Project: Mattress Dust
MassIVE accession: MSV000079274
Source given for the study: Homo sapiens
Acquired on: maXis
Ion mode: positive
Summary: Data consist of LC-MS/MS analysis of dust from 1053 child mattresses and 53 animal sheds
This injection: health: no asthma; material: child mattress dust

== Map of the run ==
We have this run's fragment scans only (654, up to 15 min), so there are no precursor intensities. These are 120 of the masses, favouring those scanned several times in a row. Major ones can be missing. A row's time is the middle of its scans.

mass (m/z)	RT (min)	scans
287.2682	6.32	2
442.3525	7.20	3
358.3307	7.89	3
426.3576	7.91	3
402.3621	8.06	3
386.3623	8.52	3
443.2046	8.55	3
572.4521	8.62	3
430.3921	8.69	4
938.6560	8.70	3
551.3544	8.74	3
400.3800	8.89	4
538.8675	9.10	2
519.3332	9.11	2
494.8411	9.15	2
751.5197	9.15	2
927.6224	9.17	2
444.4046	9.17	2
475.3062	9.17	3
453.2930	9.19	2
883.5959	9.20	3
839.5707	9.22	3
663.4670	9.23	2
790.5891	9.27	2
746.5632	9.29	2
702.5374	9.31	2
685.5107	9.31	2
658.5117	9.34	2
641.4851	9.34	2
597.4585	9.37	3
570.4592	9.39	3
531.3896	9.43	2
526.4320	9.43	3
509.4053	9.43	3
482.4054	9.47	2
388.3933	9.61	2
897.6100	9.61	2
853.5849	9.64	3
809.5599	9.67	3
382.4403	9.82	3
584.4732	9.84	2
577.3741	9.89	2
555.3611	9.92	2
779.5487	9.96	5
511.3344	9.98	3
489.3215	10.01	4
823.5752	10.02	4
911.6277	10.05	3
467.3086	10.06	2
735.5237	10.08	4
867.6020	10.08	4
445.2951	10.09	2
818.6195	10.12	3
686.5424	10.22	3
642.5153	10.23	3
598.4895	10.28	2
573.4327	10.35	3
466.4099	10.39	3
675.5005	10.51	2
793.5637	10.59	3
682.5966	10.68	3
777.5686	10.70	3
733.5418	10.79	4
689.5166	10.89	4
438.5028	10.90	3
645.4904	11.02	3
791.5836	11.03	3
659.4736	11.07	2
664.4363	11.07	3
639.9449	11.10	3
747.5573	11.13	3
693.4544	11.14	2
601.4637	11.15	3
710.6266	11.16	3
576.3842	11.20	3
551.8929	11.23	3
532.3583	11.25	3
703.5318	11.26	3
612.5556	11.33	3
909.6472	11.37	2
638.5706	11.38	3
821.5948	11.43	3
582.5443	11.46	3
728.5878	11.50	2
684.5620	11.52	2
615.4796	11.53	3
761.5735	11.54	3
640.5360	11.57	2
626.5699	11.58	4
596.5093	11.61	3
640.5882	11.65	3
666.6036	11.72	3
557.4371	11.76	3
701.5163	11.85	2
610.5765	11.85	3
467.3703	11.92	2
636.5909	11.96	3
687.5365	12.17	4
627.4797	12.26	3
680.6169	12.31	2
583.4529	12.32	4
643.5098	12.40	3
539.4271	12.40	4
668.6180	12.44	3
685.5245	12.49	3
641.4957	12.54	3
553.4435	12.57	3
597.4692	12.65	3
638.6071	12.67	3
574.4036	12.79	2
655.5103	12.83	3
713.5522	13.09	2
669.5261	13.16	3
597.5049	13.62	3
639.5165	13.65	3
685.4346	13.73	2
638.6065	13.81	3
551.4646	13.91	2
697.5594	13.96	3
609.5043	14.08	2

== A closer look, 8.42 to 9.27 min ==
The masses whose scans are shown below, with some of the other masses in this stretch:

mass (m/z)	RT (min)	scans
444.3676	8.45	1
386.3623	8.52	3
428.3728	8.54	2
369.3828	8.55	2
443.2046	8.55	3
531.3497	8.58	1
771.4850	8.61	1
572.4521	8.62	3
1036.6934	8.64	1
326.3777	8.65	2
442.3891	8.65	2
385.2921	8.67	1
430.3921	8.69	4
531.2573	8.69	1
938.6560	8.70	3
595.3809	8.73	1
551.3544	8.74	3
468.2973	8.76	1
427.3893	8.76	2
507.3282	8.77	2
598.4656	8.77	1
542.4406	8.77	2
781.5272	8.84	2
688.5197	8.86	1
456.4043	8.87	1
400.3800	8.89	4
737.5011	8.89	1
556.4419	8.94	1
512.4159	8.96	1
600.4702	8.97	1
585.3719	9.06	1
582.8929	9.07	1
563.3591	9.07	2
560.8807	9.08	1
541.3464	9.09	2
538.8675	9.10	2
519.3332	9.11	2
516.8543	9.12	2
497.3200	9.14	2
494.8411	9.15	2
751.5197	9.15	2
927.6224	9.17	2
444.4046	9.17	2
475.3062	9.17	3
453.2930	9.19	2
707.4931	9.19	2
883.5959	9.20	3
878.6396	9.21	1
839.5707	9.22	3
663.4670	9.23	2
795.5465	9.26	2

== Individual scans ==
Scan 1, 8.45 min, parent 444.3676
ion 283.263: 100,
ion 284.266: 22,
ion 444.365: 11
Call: Tentative composition C25H50NO5+. Confidence 0.81.
Peak formulas, by exact mass:
  444.365: C25H50NO5+ (precursor)
  283.263: C18H35O2+

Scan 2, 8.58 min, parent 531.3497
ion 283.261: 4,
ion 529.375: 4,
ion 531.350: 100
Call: [M+Na]+ of C26H52O9; a weak lead is CCCCCCCCCCCCOCCOCCOCCOCCOCCOCCOCC(=O)O or something close to it. This scan alone may not settle the call. Confidence 0.65.
Peak formulas, by exact mass:
  531.350: C26H52NaO9+ (precursor)
  283.261: C18H35O2+

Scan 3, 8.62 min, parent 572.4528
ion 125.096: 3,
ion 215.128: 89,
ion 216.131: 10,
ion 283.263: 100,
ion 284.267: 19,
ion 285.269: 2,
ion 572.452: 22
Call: Tentative composition C32H62NO7+. Confidence 0.67.
Ranked candidates for C32H62NO7 [M]+:
  CCCCCCCCCCCCCCCC(=O)OCC[N+](C)(CCO)CCOC(=O)CCCCCCCC(=O)O (in silico), p=0.14
  none of these, p=0.86
Peak formulas, by exact mass:
  572.452: C32H62NO7+ (precursor)
  283.263: C18H35O2+
  215.128: C11H19O4+

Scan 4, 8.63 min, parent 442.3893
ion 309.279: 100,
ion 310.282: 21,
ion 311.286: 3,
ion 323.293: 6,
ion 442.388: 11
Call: Tentative composition C26H52NO4+. This scan alone may not settle the call. Confidence 0.87.
Peak formulas, by exact mass:
  442.388: C26H52NO4+ (precursor)
  323.293: C21H39O2+
  309.279: C20H37O2+

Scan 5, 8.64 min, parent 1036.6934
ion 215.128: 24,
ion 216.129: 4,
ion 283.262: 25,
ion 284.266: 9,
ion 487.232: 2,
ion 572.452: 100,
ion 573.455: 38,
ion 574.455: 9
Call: [M+H]+ of C53H93N7O13; a weak lead is Surfactin C, CC(C)CCCCCCCCCC1CC(O)=NC(CCC(=O)O)C(O)=NC(CC(C)C)C(O)=NC(CC(C)C)C(O)=NC(C(C)C)C(O)=NC(CC(=O)O)C(O)=NC(CC(C)C)C(O)=NC(CC(C)C)C(=O)O1 or something close to it. Confidence 0.65.
Ranked candidates for C53H93N7O13 [M+H]+:
  Surfactin C, CC(C)CCCCCCCCCC1CC(O)=NC(CCC(=O)O)C(O)=NC(CC(C)C)C(O)=NC(CC(C)C)C(O)=NC(C(C)C)C(O)=NC(CC(=O)O)C(O)=NC(CC(C)C)C(O)=NC(CC(C)C)C(=O)O1, p=0.47
  none of these, p=0.53

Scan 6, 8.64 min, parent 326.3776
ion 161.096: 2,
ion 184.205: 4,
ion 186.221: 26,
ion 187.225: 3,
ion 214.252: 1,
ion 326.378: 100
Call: [M]+ of C22H48N; a weak lead is Didecyl-dimethylammonium, CCCCCCCCCC[N+](C)(C)CCCCCCCCCC or something close to it. Confidence 0.64. Likely class: Organonitrogen compounds.
Ranked candidates for C22H48N [M]+:
  Didecyl-dimethylammonium, CCCCCCCCCC[N+](C)(C)CCCCCCCCCC, p=0.32
  none of these, p=0.68
Peak formulas, by exact mass:
  326.378: C22H48N+ (precursor)
  186.221: C12H28N+
  184.205: C12H26N+

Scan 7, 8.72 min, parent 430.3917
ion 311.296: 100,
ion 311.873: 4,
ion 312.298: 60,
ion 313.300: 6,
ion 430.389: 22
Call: [M]+ of C25H52NO4; a weak lead is bis(2-hydroxyethyl)-methyl-(2-octadecanoyloxyethyl)azanium, CCCCCCCCCCCCCCCCCC(=O)OCC[N+](C)(CCO)CCO or something close to it. Confidence 0.62.
Peak formulas, by exact mass:
  430.389: C25H52NO4+ (precursor)
  311.296: C20H39O2+

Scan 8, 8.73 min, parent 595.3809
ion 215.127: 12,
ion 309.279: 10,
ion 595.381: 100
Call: Tentative composition C33H55O9+. This scan alone may not settle the call. Confidence 0.86.
Ranked candidates for C33H54O9 [M+H]+:
  CC(C)CCC(O)C(C)C1C(OC2OC(CO)C(O)C(O)C2O)CC2C3CC=C4CC(O)CCC4(C)C3CC(=O)C21C, p=0.16
  none of these, p=0.84
Peak formulas, by exact mass:
  595.381: C33H55O9+ (precursor)
  309.279: C20H37O2+
  215.127: C11H19O4+

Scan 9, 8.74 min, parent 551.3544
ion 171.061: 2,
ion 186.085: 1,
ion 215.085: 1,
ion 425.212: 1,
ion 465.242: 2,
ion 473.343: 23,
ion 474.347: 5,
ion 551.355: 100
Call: Tentative composition C29H52NaO8+.

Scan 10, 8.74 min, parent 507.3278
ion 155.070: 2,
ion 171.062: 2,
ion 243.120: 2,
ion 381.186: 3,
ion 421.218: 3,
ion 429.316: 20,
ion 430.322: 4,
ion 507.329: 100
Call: Tentative composition C29H47O7+. This scan alone may not settle the call.

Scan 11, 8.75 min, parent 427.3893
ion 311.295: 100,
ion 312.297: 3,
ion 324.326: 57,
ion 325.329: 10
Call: [M+H]+ of C25H50N2O3; a weak lead is carboxymethyl-dimethyl-[3-(octadecanoylamino)propyl]azanium, CCCCCCCCCCCCCCCCCC(=O)NCCC[N+](C)(C)CC(=O)[O-] or something close to it. Confidence 0.53.
Peak formulas, by exact mass:
  324.326: C21H42NO+
  311.295: C20H39O2+

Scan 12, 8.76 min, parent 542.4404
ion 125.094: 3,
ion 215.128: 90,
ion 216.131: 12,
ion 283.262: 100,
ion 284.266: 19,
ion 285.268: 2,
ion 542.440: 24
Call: Tentative composition C31H60NO6+. Confidence 0.67.
Ranked candidates for C31H60NO6 [M]+:
  CCCCCCCCCCCCCCCC(=O)OCC[N+](C)(C)CCOC(=O)CCCCCCCC(=O)O (in silico), p=0.15
  none of these, p=0.85
Peak formulas, by exact mass:
  542.440: C31H60NO6+ (precursor)
  283.262: C18H35O2+
  215.128: C11H19O4+

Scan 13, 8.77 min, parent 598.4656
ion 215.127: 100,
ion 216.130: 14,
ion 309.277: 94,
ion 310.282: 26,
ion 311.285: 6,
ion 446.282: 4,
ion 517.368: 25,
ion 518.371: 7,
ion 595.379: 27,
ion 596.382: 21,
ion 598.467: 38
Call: Tentative composition C31H65O10+. What was isolated is the M+1 isotope of that ion. Confidence 0.56.

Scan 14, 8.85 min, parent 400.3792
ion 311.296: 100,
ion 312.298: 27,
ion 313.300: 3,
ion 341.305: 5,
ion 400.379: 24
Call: [M]+ of C24H50NO3; a weak lead is 2-hydroxyethyl-dimethyl-(2-octadecanoyloxyethyl)azanium, CCCCCCCCCCCCCCCCCC(=O)OCC[N+](C)(C)CCO or something close to it. Confidence 0.59.
Peak formulas, by exact mass:
  400.379: C24H50NO3+ (precursor)
  341.305: C21H41O3+ (loss of C3H9N)
  311.296: C20H39O2+ (loss of C4H11NO)

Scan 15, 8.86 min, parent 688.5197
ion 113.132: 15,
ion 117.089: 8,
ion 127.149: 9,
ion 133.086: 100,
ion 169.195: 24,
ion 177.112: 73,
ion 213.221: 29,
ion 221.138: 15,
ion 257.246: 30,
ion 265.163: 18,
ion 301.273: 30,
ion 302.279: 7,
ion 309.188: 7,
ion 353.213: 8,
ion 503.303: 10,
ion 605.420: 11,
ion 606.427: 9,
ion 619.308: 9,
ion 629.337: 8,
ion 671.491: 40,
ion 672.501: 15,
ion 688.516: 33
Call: [M+NH4]+ of C34H70O12; a weak lead is CCCCCCCCCCCCOCCOCCOCCOCCOCCOCCOCCOCCOCCOCCOCCO or something close to it. Confidence 0.61. Likely class: Organooxygen compounds.
Peak formulas, by exact mass:
  688.516: C34H74NO12+ (precursor)
  671.491: C34H71O12+ (loss of NH3)
  503.303: C22H47O12+
  301.273: C18H37O3+
  265.163: C12H25O6+
  257.246: C16H33O2+
  221.138: C10H21O5+
  213.221: C14H29O+
  177.112: C8H17O4+
  169.195: C12H25+
  133.086: C6H13O3+
  127.149: C9H19+
  117.089: C6H13O2+
  113.132: C8H17+

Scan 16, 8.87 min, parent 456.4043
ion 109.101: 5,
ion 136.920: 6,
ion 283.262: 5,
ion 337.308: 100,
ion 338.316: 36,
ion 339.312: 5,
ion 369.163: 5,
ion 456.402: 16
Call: Candidate ion formulas, none certain: C27H54NO4+, score 0.65. Under C27H54NO4+: peaks explained: 337.308 C22H41O2+, 283.262 C18H35O2+, 109.101 C8H13+.

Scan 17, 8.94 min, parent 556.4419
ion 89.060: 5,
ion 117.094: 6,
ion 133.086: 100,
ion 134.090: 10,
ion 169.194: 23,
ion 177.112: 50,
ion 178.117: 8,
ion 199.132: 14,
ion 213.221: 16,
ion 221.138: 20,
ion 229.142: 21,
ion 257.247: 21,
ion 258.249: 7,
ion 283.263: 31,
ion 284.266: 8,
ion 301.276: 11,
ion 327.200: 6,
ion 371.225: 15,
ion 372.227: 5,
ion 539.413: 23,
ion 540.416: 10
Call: [M+NH4]+ of C28H58O9; a weak lead is Octaethylene glycol monododecyl ether, CCCCCCCCCCCCOCCOCCOCCOCCOCCOCCOCCOCCO or something close to it. Confidence 0.58. Likely class: Organooxygen compounds.
Peak formulas, by exact mass:
  539.413: C28H59O9+ (loss of NH3)
  371.225: C16H35O9+
  327.200: C14H31O8+
  283.263: C18H35O2+
  257.247: C16H33O2+
  229.142: C12H21O4+
  221.138: C10H21O5+
  213.221: C14H29O+
  199.132: C11H19O3+
  177.112: C8H17O4+
  169.194: C12H25+
  133.086: C6H13O3+
  89.060: C4H9O2+

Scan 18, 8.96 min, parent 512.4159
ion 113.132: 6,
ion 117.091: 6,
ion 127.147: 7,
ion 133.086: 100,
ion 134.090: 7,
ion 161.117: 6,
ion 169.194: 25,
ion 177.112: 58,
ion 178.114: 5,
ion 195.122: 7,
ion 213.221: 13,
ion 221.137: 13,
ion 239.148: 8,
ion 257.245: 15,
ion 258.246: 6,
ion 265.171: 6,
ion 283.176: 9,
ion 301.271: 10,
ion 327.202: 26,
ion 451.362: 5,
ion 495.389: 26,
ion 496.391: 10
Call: [M+NH4]+ of C26H54O8; a weak lead is Dodecylheptaglycol, CCCCCCCCCCCCOCCOCCOCCOCCOCCOCCOCCO or something close to it. Confidence 0.64. Likely class: Organooxygen compounds.
Peak formulas, by exact mass:
  495.389: C26H55O8+ (loss of NH3)
  451.362: C24H51O7+ (loss of C2H7NO)
  327.202: C14H31O8+
  283.176: C12H27O7+
  257.245: C16H33O2+
  239.148: C10H23O6+
  221.137: C10H21O5+
  213.221: C14H29O+
  195.122: C8H19O5+
  177.112: C8H17O4+
  169.194: C12H25+
  161.117: C8H17O3+
  133.086: C6H13O3+
  127.147: C9H19+
  117.091: C6H13O2+
  113.132: C8H17+

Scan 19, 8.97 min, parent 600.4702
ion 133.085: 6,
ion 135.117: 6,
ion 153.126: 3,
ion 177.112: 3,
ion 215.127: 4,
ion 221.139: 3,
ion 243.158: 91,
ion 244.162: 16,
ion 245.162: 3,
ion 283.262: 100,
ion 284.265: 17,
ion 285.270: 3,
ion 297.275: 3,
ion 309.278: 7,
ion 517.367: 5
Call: Likely Polidocanol, CCCCCCCCCCCCOCCOCCOCCOCCOCCOCCOCCOCCOCCO or a close isomer (C30H62O10, [M+NH4]+). This scan alone may not settle the call. Confidence 0.75.
Ranked candidates for C30H62O10 [M+NH4]+:
  Polidocanol, CCCCCCCCCCCCOCCOCCOCCOCCOCCOCCOCCOCCOCCO, p=0.47
  none of these, p=0.53
Peak formulas, by exact mass:
  309.278: C20H37O2+
  283.262: C18H35O2+
  243.158: C13H23O4+
  215.127: C11H19O4+
  135.117: C10H15+
  133.085: C6H13O3+

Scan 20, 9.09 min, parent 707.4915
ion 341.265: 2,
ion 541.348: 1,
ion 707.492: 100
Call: C35H72NaO12+; most likely C35H72O12 as [M+Na]+. No structure assigned. This ion alone may not settle the call. Confidence 0.75.

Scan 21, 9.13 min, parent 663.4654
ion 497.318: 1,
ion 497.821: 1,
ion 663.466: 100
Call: Tentative composition C33H68NaO11+. This ion alone may not settle the call.

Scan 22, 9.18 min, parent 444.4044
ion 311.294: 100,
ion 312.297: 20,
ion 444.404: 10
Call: Tentative composition C26H54NO4+. Confidence 0.68.
Ranked candidates for C26H54NO4 [M]+:
  CCCCCCCCCCCCCCCCCC(=O)OCC[N+](C)(C)CCOCCO (in silico), p=0.11
  none of these, p=0.89
Peak formulas, by exact mass:
  444.404: C26H54NO4+ (precursor)
  311.294: C20H39O2+

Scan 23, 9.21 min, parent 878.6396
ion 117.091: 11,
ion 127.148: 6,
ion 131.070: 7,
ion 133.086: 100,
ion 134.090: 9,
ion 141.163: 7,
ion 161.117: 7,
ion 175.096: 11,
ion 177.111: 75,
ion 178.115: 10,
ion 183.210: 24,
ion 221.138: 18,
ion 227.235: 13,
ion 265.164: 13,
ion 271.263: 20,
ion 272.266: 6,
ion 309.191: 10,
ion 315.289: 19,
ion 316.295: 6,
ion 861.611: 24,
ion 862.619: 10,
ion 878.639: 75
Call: C43H92NO16+; most likely C43H88O16 as [M+NH4]+. No structure assigned. Confidence 0.71.
Ranked candidates for C43H88O16 [M+NH4]+:
  CCCCCCCCCCCCCOCCOCCOCCOCCOCCOCCOCCOCCOCCOCCOCCOCCOCCOCCOCCO, p=0.42
  CC(C)CCCCCCCCCCOCCOCCOCCOCCOCCOCCOCCOCCOCCOCCOCCOCCOCCOCCOCCO, p=0.07
  none of these, p=0.51
Peak formulas, by exact mass:
  878.639: C43H92NO16+ (precursor)
  862.619: C42H88NO16+ (loss of CH4)
  861.611: C43H89O16+ (loss of NH3)
  315.289: C19H39O3+
  309.191: C14H29O7+
  271.263: C17H35O2+
  265.164: C12H25O6+
  227.235: C15H31O+
  221.138: C10H21O5+
  183.210: C13H27+
  177.111: C8H17O4+
  175.096: C8H15O4+
  161.117: C8H17O3+
  141.163: C10H21+
  133.086: C6H13O3+
  131.070: C6H11O3+
  127.148: C9H19+
  117.091: C6H13O2+

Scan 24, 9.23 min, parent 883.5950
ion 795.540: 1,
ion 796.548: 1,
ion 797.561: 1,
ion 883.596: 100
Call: Comes out with scan 23, and the two masses fit one molecule, C43H88O16, as [M+NH4]+ there and [M+Na]+ here. That would make the ion C43H88NaO16+.
Peak formulas, by exact mass:
  883.596: C43H88NaO16+ (precursor)
  797.561: C41H81O14+

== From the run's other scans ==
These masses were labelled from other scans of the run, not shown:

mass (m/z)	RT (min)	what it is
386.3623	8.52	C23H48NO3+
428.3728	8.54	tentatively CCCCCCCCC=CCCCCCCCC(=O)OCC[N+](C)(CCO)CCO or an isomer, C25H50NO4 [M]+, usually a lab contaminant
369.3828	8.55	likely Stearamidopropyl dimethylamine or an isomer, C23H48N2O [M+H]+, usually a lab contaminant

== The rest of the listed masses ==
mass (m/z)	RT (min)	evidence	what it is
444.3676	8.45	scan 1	tentatively C25H50NO5+
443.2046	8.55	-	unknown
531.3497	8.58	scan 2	tentatively CCCCCCCCCCCCOCCOCCOCCOCCOCCOCCOCC(=O)O or an isomer, C26H52O9 [M+Na]+, usually a lab contaminant
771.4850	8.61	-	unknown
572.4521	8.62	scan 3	tentatively C32H62NO7+
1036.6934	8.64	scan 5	tentatively Surfactin C or an isomer, C53H93N7O13 [M+H]+
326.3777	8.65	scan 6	tentatively Didecyl-dimethylammonium or an isomer, C22H48N [M]+, usually a lab contaminant
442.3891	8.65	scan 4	tentatively C26H52NO4+
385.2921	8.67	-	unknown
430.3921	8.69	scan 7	tentatively bis(2-hydroxyethyl)-methyl-(2-octadecanoyloxyethyl)azanium or an isomer, C25H52NO4 [M]+, usually a lab contaminant
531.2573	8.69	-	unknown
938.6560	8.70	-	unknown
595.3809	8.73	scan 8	tentatively C33H55O9+
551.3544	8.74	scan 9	tentatively C29H52NaO8+
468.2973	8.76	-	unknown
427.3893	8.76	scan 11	tentatively carboxymethyl-dimethyl-[3-(octadecanoylamino)propyl]azanium or an isomer, C25H50N2O3 [M+H]+, usually a lab contaminant
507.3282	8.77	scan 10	tentatively C29H47O7+
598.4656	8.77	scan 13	perhaps an isotope peak of C31H65O10+
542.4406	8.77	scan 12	tentatively C31H60NO6+
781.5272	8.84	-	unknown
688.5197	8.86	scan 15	tentatively CCCCCCCCCCCCOCCOCCOCCOCCOCCOCCOCCOCCOCCOCCOCCO or an isomer, C34H70O12 [M+NH4]+, usually a lab contaminant
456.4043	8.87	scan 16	unknown
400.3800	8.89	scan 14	tentatively 2-hydroxyethyl-dimethyl-(2-octadecanoyloxyethyl)azanium or an isomer, C24H50NO3 [M]+, usually a lab contaminant
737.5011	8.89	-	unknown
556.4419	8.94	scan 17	tentatively Octaethylene glycol monododecyl ether or an isomer, C28H58O9 [M+NH4]+, usually a lab contaminant
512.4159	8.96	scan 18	tentatively Dodecylheptaglycol or an isomer, C26H54O8 [M+NH4]+, usually a lab contaminant
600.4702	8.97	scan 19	likely Polidocanol or an isomer, C30H62O10 [M+NH4]+, usually a lab contaminant
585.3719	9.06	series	likely a PEG-type polymer or detergent, in a series with steps of C2H4O
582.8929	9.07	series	likely a PEG-type polymer or detergent, in a series with steps of C2H4O
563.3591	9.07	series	likely a PEG-type polymer or detergent, in a series with steps of C2H4O
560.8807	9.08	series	likely a PEG-type polymer or detergent, in a series with steps of C2H4O
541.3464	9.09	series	likely a PEG-type polymer or detergent, in a series with steps of C2H4O
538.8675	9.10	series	likely a PEG-type polymer or detergent, in a series with steps of C2H4O
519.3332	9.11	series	likely a PEG-type polymer or detergent, in a series with steps of C2H4O
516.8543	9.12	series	likely a PEG-type polymer or detergent, in a series with steps of C2H4O
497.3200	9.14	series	likely a PEG-type polymer or detergent, in a series with steps of C2H4O
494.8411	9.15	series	likely a PEG-type polymer or detergent, in a series with steps of C2H4O
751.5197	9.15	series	likely a PEG-type polymer or detergent, in a series with steps of C2H4O
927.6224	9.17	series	likely a PEG-type polymer or detergent, in a series with steps of C2H4O
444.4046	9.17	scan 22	tentatively C26H54NO4+
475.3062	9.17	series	likely a PEG-type polymer or detergent, in a series with steps of C2H4O
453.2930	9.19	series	likely a PEG-type polymer or detergent, in a series with steps of C2H4O
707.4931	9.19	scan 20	probably C35H72O12 [M+Na]+, in a PEG-type series, so probably a contaminant
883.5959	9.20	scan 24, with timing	probably [M+Na]+ of the molecule that gives 878.6396 (C43H88O16)
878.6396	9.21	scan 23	probably C43H88O16 [M+NH4]+
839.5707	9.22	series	likely a PEG-type polymer or detergent, in a series with steps of C2H4O
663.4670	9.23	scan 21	tentatively C33H68NaO11+, in a PEG-type series, so probably a contaminant
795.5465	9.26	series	likely a PEG-type polymer or detergent, in a series with steps of C2H4O

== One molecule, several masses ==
- At 9.21 min, 2 masses probably come from one molecule, C43H88O16: 878.6396 [M+NH4]+ and 883.5959 [M+Na]+.